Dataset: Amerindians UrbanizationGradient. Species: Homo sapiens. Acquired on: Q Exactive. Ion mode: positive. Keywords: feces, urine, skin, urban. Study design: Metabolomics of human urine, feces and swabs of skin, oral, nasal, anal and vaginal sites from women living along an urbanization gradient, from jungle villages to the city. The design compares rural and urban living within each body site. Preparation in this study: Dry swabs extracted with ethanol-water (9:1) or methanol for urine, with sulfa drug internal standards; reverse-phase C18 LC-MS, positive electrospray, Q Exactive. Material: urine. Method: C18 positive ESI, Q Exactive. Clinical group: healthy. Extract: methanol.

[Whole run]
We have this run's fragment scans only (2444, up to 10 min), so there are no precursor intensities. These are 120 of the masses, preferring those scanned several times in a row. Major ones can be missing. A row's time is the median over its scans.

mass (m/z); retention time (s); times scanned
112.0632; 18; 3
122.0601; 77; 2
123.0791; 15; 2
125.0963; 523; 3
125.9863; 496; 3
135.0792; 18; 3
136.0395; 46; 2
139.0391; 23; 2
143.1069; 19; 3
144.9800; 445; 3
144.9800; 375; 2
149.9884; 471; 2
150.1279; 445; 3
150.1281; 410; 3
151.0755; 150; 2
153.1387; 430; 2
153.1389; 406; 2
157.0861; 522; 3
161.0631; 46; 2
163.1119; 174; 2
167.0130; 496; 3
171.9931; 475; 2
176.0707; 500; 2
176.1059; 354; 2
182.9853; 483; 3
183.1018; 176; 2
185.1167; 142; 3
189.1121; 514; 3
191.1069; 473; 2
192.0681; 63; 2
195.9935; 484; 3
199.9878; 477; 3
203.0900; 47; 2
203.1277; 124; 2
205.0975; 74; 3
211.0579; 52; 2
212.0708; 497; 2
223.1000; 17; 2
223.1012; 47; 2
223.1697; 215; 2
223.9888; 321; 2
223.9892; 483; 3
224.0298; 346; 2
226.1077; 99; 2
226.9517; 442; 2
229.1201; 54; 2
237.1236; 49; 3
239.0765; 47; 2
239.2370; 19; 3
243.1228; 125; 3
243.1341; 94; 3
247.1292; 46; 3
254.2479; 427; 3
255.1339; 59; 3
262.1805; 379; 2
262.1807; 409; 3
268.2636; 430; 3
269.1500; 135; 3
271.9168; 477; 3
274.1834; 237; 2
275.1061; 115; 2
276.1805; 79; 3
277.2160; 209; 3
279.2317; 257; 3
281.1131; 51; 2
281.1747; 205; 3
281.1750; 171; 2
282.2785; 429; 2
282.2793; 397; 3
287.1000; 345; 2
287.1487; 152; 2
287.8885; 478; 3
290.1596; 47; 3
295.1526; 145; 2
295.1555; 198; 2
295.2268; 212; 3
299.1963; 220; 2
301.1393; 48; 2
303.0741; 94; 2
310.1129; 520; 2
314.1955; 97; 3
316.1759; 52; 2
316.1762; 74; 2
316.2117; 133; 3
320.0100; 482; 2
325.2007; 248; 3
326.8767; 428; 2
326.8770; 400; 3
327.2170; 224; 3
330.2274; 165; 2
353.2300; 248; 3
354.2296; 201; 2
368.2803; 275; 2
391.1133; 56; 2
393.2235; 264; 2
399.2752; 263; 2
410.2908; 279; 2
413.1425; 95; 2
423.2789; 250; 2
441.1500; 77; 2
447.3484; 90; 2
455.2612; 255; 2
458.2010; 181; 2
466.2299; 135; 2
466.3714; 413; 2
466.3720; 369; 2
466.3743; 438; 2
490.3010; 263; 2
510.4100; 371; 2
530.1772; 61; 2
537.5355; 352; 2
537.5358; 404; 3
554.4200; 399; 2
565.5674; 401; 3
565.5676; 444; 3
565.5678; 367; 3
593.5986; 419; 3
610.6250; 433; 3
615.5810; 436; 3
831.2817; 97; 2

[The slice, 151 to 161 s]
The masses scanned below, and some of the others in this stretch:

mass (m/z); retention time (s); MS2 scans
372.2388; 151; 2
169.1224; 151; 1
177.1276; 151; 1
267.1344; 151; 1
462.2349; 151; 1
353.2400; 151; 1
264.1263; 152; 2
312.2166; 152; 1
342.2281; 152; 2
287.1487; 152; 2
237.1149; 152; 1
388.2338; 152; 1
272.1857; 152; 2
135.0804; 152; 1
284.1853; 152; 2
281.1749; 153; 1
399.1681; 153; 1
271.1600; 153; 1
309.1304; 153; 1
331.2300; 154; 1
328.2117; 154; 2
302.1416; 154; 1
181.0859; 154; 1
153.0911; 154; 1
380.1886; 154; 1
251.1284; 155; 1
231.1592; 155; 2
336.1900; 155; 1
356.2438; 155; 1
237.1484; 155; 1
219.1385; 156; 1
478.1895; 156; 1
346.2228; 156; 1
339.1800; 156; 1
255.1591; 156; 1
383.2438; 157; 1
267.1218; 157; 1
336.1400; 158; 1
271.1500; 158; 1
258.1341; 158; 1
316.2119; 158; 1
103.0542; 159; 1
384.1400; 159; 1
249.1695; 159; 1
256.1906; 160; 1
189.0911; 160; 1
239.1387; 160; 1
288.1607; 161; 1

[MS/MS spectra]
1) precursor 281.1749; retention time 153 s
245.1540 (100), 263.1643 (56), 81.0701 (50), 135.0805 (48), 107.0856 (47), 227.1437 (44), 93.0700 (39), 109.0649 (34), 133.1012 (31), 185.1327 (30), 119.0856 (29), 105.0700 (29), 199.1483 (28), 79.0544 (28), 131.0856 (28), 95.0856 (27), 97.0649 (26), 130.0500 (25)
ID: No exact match. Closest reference: FA 18:2;O3 ([M+H-H2O]+ 311.2217), shifted by -30.0470 (-C2H6). Ion formula C16H25O4+. The link is tentative.
Assigned peaks:
  m/z 263.1643 C16H23O3+ (loss of H2O)
  m/z 245.1540 C16H21O2+ (loss of 2 H2O)
  m/z 227.1437 C16H19O+ (loss of 3 H2O)
  m/z 199.1483 C15H19+
  m/z 135.0805 C9H11O+
  m/z 133.1012 C10H13+
  m/z 131.0856 C10H11+
  m/z 119.0856 C9H11+
  m/z 109.0649 C7H9O+
  m/z 107.0856 C8H11+
  m/z 105.0700 C8H9+
  m/z 97.0649 C6H9O+
  m/z 95.0856 C7H11+
  m/z 93.0700 C7H9+
  m/z 81.0701 C6H9+
  m/z 79.0544 C6H7+

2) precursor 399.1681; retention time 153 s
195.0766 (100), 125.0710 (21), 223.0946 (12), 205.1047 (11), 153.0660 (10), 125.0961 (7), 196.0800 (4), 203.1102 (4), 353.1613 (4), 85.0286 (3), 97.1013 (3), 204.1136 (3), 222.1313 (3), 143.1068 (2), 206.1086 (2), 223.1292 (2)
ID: C20H23N4O5+; most likely C20H22N4O5 as [M+H]+. No structure assigned. A better scan would help confirm this.
Assigned peaks:
  m/z 223.0946 C10H13N3O3+•
  m/z 195.0766 C9H11N2O3+
  m/z 153.0660 C7H9N2O2+
  m/z 125.0961 C8H13O+
  m/z 125.0710 C6H9N2O+
Candidates for C20H22N4O5 [M+H]+, with the chance of each:
  O=C(CC1NC(=O)C2CCCN2C1=O)NC(Cc1c[nH]c2ccccc12)C(=O)O (in silico): 0.15
  something else: 0.85

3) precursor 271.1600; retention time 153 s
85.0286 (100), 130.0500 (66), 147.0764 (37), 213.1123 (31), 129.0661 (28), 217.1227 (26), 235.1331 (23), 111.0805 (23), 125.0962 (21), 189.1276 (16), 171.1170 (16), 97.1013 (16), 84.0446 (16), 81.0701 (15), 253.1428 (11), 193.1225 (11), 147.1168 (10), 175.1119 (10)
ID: Fragments with one fitting formula: 84.0446 C4H6NO+.

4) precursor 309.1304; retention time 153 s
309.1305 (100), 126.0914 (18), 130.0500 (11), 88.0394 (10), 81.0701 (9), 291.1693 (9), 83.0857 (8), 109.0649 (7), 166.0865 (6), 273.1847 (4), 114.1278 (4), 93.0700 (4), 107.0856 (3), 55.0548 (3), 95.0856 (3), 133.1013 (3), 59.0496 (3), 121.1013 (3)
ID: Ion formula probably C14H22NaO6+. This ion alone may not settle the call.
Assigned peaks:
  m/z 309.1305 C14H22NaO6+ precursor
  m/z 133.1013 C10H13+
  m/z 121.1013 C9H13+
  m/z 109.0649 C7H9O+
  m/z 107.0856 C8H11+
  m/z 95.0856 C7H11+
  m/z 93.0700 C7H9+
  m/z 83.0857 C6H11+
  m/z 81.0701 C6H9+
  m/z 59.0496 C3H7O+
  m/z 55.0548 C4H7+

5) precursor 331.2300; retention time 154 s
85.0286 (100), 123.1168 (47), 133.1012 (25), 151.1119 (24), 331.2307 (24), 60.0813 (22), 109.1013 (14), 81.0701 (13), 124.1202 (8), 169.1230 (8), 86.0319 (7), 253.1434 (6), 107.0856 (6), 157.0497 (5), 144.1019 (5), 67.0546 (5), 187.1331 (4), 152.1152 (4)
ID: Fragments with one fitting formula: 169.1230 C10H17O2+, 123.1168 C9H15+, 109.1013 C8H13+, 107.0856 C8H11+, 85.0286 C4H5O2+, 81.0701 C6H9+, 60.0813 C3H10N+.

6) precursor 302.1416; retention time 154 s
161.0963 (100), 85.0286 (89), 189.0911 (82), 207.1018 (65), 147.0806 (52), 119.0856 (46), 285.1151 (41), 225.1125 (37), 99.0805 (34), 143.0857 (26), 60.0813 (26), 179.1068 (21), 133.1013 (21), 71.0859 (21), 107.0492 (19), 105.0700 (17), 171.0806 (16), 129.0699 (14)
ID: Composition C14H24NO4S+; not identified further.
Assigned peaks:
  m/z 285.1151 C14H21O4S+ (loss of NH3)
  m/z 225.1125 C12H17O4+ (loss of C2H7NS)
  m/z 207.1018 C12H15O3+
  m/z 189.0911 C12H13O2+
  m/z 179.1068 C11H15O2+
  m/z 171.0806 C12H11O+
  m/z 161.0963 C11H13O+
  m/z 147.0806 C10H11O+
  m/z 143.0857 C11H11+
  m/z 133.1013 C10H13+
  m/z 129.0699 C10H9+
  m/z 119.0856 C9H11+
  m/z 107.0492 C7H7O+
  m/z 105.0700 C8H9+
  m/z 99.0805 C6H11O+
  m/z 85.0286 C4H5O2+
  m/z 71.0859 C5H11+

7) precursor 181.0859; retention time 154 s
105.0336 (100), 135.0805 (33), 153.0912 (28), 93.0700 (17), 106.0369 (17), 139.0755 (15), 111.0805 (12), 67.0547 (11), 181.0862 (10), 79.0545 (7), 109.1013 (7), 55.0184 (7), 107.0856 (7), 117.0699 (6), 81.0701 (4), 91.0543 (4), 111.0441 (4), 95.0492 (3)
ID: Composition C10H13O3+; not identified further.
Assigned peaks:
  m/z 181.0862 C10H13O3+ precursor
  m/z 153.0912 C9H13O2+ (loss of CO)
  m/z 139.0755 C8H11O2+ (loss of C2H2O)
  m/z 135.0805 C9H11O+ (loss of CH2O2)
  m/z 117.0699 C9H9+ (loss of CH2O2 + H2O)
  m/z 111.0805 C7H11O+ (loss of C3H2O2)
  m/z 109.1013 C8H13+ (loss of C2O3)
  m/z 107.0856 C8H11+ (loss of C2H2O3)
  m/z 105.0336 C7H5O+ (loss of C3H8O2)
  m/z 93.0700 C7H9+ (loss of C3H4O3)
  m/z 91.0543 C7H7+ (loss of C3H6O3)
  m/z 81.0701 C6H9+
  m/z 79.0545 C6H7+
  m/z 67.0547 C5H7+
  m/z 55.0184 C3H3O+

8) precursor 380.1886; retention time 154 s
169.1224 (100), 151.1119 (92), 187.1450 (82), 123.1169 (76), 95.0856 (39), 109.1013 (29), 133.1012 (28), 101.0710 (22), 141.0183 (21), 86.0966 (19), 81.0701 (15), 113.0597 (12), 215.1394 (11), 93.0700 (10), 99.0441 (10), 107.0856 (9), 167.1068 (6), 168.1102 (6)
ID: Fragments with one fitting formula: 133.1012 C10H13+, 123.1169 C9H15+, 109.1013 C8H13+, 107.0856 C8H11+, 101.0710 C4H9N2O+, 95.0856 C7H11+, 93.0700 C7H9+, 86.0966 C5H12N+, 81.0701 C6H9+.

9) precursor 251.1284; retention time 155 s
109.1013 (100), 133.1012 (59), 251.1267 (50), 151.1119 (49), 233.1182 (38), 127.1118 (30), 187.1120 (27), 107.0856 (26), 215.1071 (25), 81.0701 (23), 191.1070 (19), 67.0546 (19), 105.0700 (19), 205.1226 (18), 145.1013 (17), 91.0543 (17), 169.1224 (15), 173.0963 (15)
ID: Composition C14H19O4+; not identified further. A better scan would help confirm this.
Assigned peaks:
  m/z 251.1267 C14H19O4+ precursor
  m/z 233.1182 C14H17O3+ (loss of H2O)
  m/z 215.1071 C14H15O2+ (loss of 2 H2O)
  m/z 205.1226 C13H17O2+ (loss of CH2O2)
  m/z 191.1070 C12H15O2+ (loss of C2H4O2)
  m/z 187.1120 C13H15O+ (loss of CH2O2 + H2O)
  m/z 173.0963 C12H13O+ (loss of C2H6O3)
  m/z 169.1224 C10H17O2+ (loss of C4H2O2)
  m/z 151.1119 C10H15O+
  m/z 145.1013 C11H13+
  m/z 133.1012 C10H13+
  m/z 127.1118 C8H15O+
  m/z 109.1013 C8H13+
  m/z 107.0856 C8H11+
  m/z 105.0700 C8H9+
  m/z 91.0543 C7H7+
  m/z 81.0701 C6H9+
  m/z 67.0546 C5H7+

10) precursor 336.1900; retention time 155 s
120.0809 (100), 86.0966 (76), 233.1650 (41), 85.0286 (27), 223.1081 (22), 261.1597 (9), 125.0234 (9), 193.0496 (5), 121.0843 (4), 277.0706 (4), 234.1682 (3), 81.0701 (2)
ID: C17H26N3O4+; most likely C17H25N3O4 as [M+H]+. No structure assigned. Class: Polypeptides.
Assigned peaks:
  m/z 261.1597 C15H21N2O2+ (loss of C2H5NO2)
  m/z 233.1650 C14H21N2O+
  m/z 223.1081 C11H15N2O3+
  m/z 193.0496 C10H9O4+
  m/z 125.0234 C6H5O3+
  m/z 120.0809 C8H10N+
  m/z 86.0966 C5H12N+
  m/z 85.0286 C4H5O2+
Candidates for C17H25N3O4 [M+H]+, with the chance of each:
  Ile-Phe-Gly, CCC(C)C(N)C(=O)NC(Cc1ccccc1)C(=O)NCC(=O)O: 0.48
  something else: 0.52

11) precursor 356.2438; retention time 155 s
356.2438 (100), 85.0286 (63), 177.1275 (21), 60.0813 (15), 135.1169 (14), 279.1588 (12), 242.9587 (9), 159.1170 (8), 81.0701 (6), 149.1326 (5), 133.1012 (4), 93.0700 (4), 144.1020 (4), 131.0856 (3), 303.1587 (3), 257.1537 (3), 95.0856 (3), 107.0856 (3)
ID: Level 3: CAR 12:2;O | C19H33NO5 | [M+H]+.
Assigned peaks:
  m/z 356.2438 C19H34NO5+ precursor
  m/z 279.1588 C16H23O4+
  m/z 257.1537 C17H21O2+
  m/z 177.1275 C12H17O+
  m/z 159.1170 C12H15+
  m/z 149.1326 C11H17+
  m/z 144.1020 C7H14NO2+
  m/z 135.1169 C10H15+
  m/z 133.1012 C10H13+
  m/z 131.0856 C10H11+
  m/z 107.0856 C8H11+
  m/z 95.0856 C7H11+
  m/z 93.0700 C7H9+
  m/z 85.0286 C4H5O2+
  m/z 81.0701 C6H9+
  m/z 60.0813 C3H10N+

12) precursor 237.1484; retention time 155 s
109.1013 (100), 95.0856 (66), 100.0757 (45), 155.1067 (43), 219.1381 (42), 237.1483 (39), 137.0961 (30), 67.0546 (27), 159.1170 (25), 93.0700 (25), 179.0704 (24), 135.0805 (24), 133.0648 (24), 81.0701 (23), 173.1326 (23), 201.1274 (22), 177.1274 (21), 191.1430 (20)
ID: Composition C14H21O3+; not identified further.
Assigned peaks:
  m/z 237.1483 C14H21O3+ precursor
  m/z 219.1381 C14H19O2+ (loss of H2O)
  m/z 201.1274 C14H17O+ (loss of 2 H2O)
  m/z 191.1430 C13H19O+ (loss of CH2O2)
  m/z 179.0704 C10H11O3+ (loss of C4H10)
  m/z 177.1274 C12H17O+ (loss of C2H4O2)
  m/z 173.1326 C13H17+ (loss of CH2O2 + H2O)
  m/z 159.1170 C12H15+ (loss of C2H6O3)
  m/z 155.1067 C9H15O2+ (loss of C5H6O)
  m/z 137.0961 C9H13O+
  m/z 135.0805 C9H11O+
  m/z 133.0648 C9H9O+
  m/z 109.1013 C8H13+
  m/z 95.0856 C7H11+
  m/z 93.0700 C7H9+
  m/z 81.0701 C6H9+
  m/z 67.0546 C5H7+

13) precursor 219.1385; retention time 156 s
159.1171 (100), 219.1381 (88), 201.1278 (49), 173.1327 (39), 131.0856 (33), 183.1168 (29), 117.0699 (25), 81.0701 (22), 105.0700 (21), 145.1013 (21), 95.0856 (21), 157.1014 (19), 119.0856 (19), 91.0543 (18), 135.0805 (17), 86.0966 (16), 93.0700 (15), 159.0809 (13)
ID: Neutral losses: H2O to 201.1278, 2 H2O to 183.1168, CH2O2 to 173.1327, C2H4O2 to 159.1171. Fragments with one fitting formula: 173.1327 C13H17+, 159.1171 C12H15+, 157.1014 C12H13+, 145.1013 C11H13+, 131.0856 C10H11+, 119.0856 C9H11+, 117.0699 C9H9+, 105.0700 C8H9+, 95.0856 C7H11+, 93.0700 C7H9+, 91.0543 C7H7+, 86.0966 C5H12N+, 81.0701 C6H9+.

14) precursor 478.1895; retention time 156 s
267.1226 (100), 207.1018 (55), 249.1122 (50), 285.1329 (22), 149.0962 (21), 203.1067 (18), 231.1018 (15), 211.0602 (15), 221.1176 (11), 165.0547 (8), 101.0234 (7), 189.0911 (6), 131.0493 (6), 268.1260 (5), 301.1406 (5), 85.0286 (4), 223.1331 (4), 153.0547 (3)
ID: C20H32NO12+; most likely C20H28O12 as [M+NH4]+. No structure assigned.
Assigned peaks:
  m/z 285.1329 C14H21O6+
  m/z 267.1226 C14H19O5+
  m/z 249.1122 C14H17O4+
  m/z 231.1018 C14H15O3+
  m/z 221.1176 C13H17O3+
  m/z 211.0602 C10H11O5+
  m/z 207.1018 C12H15O3+
  m/z 203.1067 C13H15O2+
  m/z 189.0911 C12H13O2+
  m/z 165.0547 C9H9O3+
  m/z 149.0962 C10H13O+
  m/z 131.0493 C9H7O+
  m/z 101.0234 C4H5O3+
  m/z 85.0286 C4H5O2+

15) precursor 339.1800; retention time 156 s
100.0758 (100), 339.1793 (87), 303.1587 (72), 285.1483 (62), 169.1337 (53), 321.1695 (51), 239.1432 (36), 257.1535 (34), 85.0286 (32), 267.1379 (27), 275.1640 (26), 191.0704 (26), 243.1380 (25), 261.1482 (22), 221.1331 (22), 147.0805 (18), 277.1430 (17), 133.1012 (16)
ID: Neutral losses: H2O to 321.1695, 2 H2O to 303.1587, 3 H2O to 285.1483, CH2O2 + H2O to 275.1640. Fragments with one fitting formula: 133.1012 C10H13+, 85.0286 C4H5O2+.

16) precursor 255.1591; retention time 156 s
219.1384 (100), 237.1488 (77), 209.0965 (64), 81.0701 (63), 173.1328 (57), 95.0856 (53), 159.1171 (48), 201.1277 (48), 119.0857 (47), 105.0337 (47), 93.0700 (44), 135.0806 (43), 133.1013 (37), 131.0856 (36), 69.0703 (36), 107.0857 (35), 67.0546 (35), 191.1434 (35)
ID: C14H23O4+; most likely C14H22O4 as [M+H]+. No structure assigned.
Assigned peaks:
  m/z 237.1488 C14H21O3+ (loss of H2O)
  m/z 219.1384 C14H19O2+ (loss of 2 H2O)
  m/z 201.1277 C14H17O+ (loss of 3 H2O)
  m/z 191.1434 C13H19O+ (loss of CH2O2 + H2O)
  m/z 173.1328 C13H17+
  m/z 159.1171 C12H15+
  m/z 135.0806 C9H11O+
  m/z 133.1013 C10H13+
  m/z 131.0856 C10H11+
  m/z 119.0857 C9H11+
  m/z 107.0857 C8H11+
  m/z 105.0337 C7H5O+
  m/z 95.0856 C7H11+
  m/z 93.0700 C7H9+
  m/z 81.0701 C6H9+
  m/z 69.0703 C5H9+
  m/z 67.0546 C5H7+

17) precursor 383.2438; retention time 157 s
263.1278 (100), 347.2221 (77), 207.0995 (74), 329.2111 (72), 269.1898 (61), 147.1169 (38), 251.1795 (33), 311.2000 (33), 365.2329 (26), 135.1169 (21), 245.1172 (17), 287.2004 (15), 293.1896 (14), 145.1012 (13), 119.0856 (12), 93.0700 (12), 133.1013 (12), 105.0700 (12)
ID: C21H35O6+; most likely C21H34O6 as [M+H]+. No structure assigned. A better scan would help confirm this.
Assigned peaks:
  m/z 365.2329 C21H33O5+ (loss of H2O)
  m/z 347.2221 C21H31O4+ (loss of 2 H2O)
  m/z 329.2111 C21H29O3+ (loss of 3 H2O)
  m/z 311.2000 C21H27O2+
  m/z 293.1896 C21H25O+
  m/z 287.2004 C19H27O2+
  m/z 269.1898 C19H25O+
  m/z 251.1795 C19H23+
  m/z 147.1169 C11H15+
  m/z 145.1012 C11H13+
  m/z 135.1169 C10H15+
  m/z 133.1013 C10H13+
  m/z 119.0856 C9H11+
  m/z 105.0700 C8H9+
  m/z 93.0700 C7H9+

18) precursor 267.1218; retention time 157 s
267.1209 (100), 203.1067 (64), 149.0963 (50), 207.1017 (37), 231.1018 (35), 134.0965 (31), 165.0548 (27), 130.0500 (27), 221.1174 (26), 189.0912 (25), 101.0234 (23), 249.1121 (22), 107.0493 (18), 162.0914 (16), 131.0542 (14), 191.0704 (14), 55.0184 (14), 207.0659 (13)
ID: Neutral losses: 2 H2O to 231.1018, CH2O2 to 221.1174, C2H4O2 to 207.1017, CH2O2 + H2O to 203.1067. Fragments with one fitting formula: 134.0965 C9H12N+, 130.0500 C5H8NO3+, 101.0234 C4H5O3+, 55.0184 C3H3O+.

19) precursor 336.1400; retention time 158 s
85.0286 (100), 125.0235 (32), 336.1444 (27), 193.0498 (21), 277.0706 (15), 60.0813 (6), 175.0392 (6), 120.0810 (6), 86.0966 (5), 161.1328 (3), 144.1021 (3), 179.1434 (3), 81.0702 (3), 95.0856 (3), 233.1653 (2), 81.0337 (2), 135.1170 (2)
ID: Fragments with one fitting formula: 120.0810 C8H10N+, 85.0286 C4H5O2+, 60.0813 C3H10N+.

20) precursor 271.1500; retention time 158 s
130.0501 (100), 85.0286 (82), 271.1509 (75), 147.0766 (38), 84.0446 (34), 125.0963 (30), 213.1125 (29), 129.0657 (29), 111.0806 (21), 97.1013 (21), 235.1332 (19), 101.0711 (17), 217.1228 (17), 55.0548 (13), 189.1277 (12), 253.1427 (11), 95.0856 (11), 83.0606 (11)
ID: Ion formula probably C12H24NaO5+. This ion alone may not settle the call.

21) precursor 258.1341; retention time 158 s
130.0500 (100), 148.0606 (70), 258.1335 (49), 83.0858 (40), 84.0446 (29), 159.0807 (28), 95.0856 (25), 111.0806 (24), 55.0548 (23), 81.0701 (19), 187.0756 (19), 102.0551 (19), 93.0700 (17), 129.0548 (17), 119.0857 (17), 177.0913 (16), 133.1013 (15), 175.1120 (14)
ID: C12H20NO5+; most likely C12H19NO5 as [M+H]+. No structure assigned. Class: Carboxylic acids and derivatives.
Assigned peaks:
  m/z 258.1335 C12H20NO5+ precursor
  m/z 187.0756 C12H11O2+
  m/z 177.0913 C11H13O2+
  m/z 159.0807 C11H11O+
  m/z 148.0606 C5H10NO4+
  m/z 133.1013 C10H13+
  m/z 130.0500 C5H8NO3+
  m/z 129.0548 C6H9O3+
  m/z 119.0857 C9H11+
  m/z 111.0806 C7H11O+
  m/z 102.0551 C4H8NO2+
  m/z 95.0856 C7H11+
  m/z 93.0700 C7H9+
  m/z 84.0446 C4H6NO+
  m/z 83.0858 C6H11+
  m/z 81.0701 C6H9+
  m/z 55.0548 C4H7+
Candidates for C12H19NO5 [M+H]+, with the chance of each:
  2-[[(E)-hept-2-enoyl]amino]pentanedioic acid, CCCCC=CC(=O)NC(CCC(=O)O)C(=O)O: 0.41
  2-(cyclohexanecarbonylamino)pentanedioic acid, O=C(O)CCC(NC(=O)C1CCCCC1)C(=O)O: 0.05
  something else: 0.54

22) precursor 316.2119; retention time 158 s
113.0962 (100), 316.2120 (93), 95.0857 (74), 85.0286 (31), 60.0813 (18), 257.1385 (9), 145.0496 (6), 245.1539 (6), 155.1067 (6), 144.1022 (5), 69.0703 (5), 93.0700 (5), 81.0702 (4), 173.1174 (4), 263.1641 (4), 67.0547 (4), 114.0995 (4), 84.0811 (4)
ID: C16H30NO5+; most likely C16H29NO5 as [M+H]+. No structure assigned.
Assigned peaks:
  m/z 316.2120 C16H30NO5+ precursor
  m/z 257.1385 C13H21O5+ (loss of C3H9N)
  m/z 245.1539 C16H21O2+
  m/z 155.1067 C9H15O2+
  m/z 145.0496 C6H9O4+
  m/z 144.1022 C7H14NO2+
  m/z 113.0962 C7H13O+
  m/z 95.0857 C7H11+
  m/z 93.0700 C7H9+
  m/z 85.0286 C4H5O2+
  m/z 81.0702 C6H9+
  m/z 69.0703 C5H9+
  m/z 60.0813 C3H10N+

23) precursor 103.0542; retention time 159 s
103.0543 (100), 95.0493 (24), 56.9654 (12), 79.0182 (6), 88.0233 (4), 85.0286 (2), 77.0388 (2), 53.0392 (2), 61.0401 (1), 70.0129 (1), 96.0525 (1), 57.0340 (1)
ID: Composition C8H7+; not identified further. Possibly formed in the source.

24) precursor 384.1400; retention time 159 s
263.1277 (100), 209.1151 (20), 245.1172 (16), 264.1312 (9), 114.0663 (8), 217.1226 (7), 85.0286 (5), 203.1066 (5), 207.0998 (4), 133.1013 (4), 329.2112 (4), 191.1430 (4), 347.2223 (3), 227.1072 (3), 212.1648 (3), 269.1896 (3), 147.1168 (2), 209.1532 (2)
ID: Fragments with one fitting formula: 85.0286 C4H5O2+. Ranked ion formulas (unconfirmed): C16H22N3O8+ 0.26.

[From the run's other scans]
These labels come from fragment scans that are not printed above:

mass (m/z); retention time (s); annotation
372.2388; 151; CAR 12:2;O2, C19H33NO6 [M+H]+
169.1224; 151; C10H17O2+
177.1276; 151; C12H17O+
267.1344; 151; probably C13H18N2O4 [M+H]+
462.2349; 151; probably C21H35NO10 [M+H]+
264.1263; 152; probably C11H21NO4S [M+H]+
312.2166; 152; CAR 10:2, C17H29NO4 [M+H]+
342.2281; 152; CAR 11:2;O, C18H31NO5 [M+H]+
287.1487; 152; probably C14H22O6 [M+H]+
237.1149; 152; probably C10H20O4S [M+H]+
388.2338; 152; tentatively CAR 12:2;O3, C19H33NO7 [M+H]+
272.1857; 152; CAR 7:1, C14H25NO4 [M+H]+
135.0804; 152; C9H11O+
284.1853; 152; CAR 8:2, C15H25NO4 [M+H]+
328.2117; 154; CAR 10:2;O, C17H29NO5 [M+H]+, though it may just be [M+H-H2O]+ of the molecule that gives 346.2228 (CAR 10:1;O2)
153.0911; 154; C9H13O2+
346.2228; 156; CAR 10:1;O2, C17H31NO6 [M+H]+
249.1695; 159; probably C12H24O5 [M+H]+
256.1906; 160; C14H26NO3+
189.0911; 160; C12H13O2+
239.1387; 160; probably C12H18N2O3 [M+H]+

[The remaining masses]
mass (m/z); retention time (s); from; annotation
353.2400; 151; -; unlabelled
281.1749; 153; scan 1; C16H25O4+
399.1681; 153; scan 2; probably C20H22N4O5 [M+H]+
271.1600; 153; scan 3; unlabelled
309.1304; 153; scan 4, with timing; probably [M+Na]+ of the molecule that gives 287.1487 (C14H22O6)
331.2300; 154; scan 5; unlabelled
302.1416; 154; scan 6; C14H24NO4S+
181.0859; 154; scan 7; C10H13O3+
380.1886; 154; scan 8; unlabelled
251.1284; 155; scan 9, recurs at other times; probably C14H19O4+ (perhaps background, or a peak's tail)
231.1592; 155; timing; probably [M+H-H2O]+ of the molecule that gives 249.1695 (C12H24O5)
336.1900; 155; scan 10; probably C17H25N3O4 [M+H]+
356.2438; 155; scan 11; CAR 12:2;O, C19H33NO5 [M+H]+
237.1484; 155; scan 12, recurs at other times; C14H21O3+ (perhaps background, or a peak's tail)
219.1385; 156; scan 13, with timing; probably [M+H-2H2O]+ of the molecule that gives 255.1591 (C14H22O4)
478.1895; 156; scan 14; probably C20H28O12 [M+NH4]+
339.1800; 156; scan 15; unlabelled
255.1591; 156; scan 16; probably C14H22O4 [M+H]+
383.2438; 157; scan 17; probably C21H34O6 [M+H]+
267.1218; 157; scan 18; unlabelled
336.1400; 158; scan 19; unlabelled
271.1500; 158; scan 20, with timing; probably [M+Na]+ of the molecule that gives 249.1695 (C12H24O5)
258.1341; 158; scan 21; probably C12H19NO5 [M+H]+
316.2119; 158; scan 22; probably C16H29NO5 [M+H]+
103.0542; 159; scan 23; probably C8H7+
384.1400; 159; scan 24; unlabelled
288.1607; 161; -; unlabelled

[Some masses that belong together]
- At 152 s, 2 masses probably come from one molecule, C14H22O6: 287.1487 [M+H]+ and 309.1304 [M+Na]+.
- At 156 s, 2 masses probably come from one molecule, C14H22O4: 255.1591 [M+H]+ and 219.1385 [M+H-2H2O]+.
- At 159 s, 3 masses probably come from one molecule, C12H24O5: 249.1695 [M+H]+, 271.1500 [M+Na]+ and 231.1592 [M+H-H2O]+.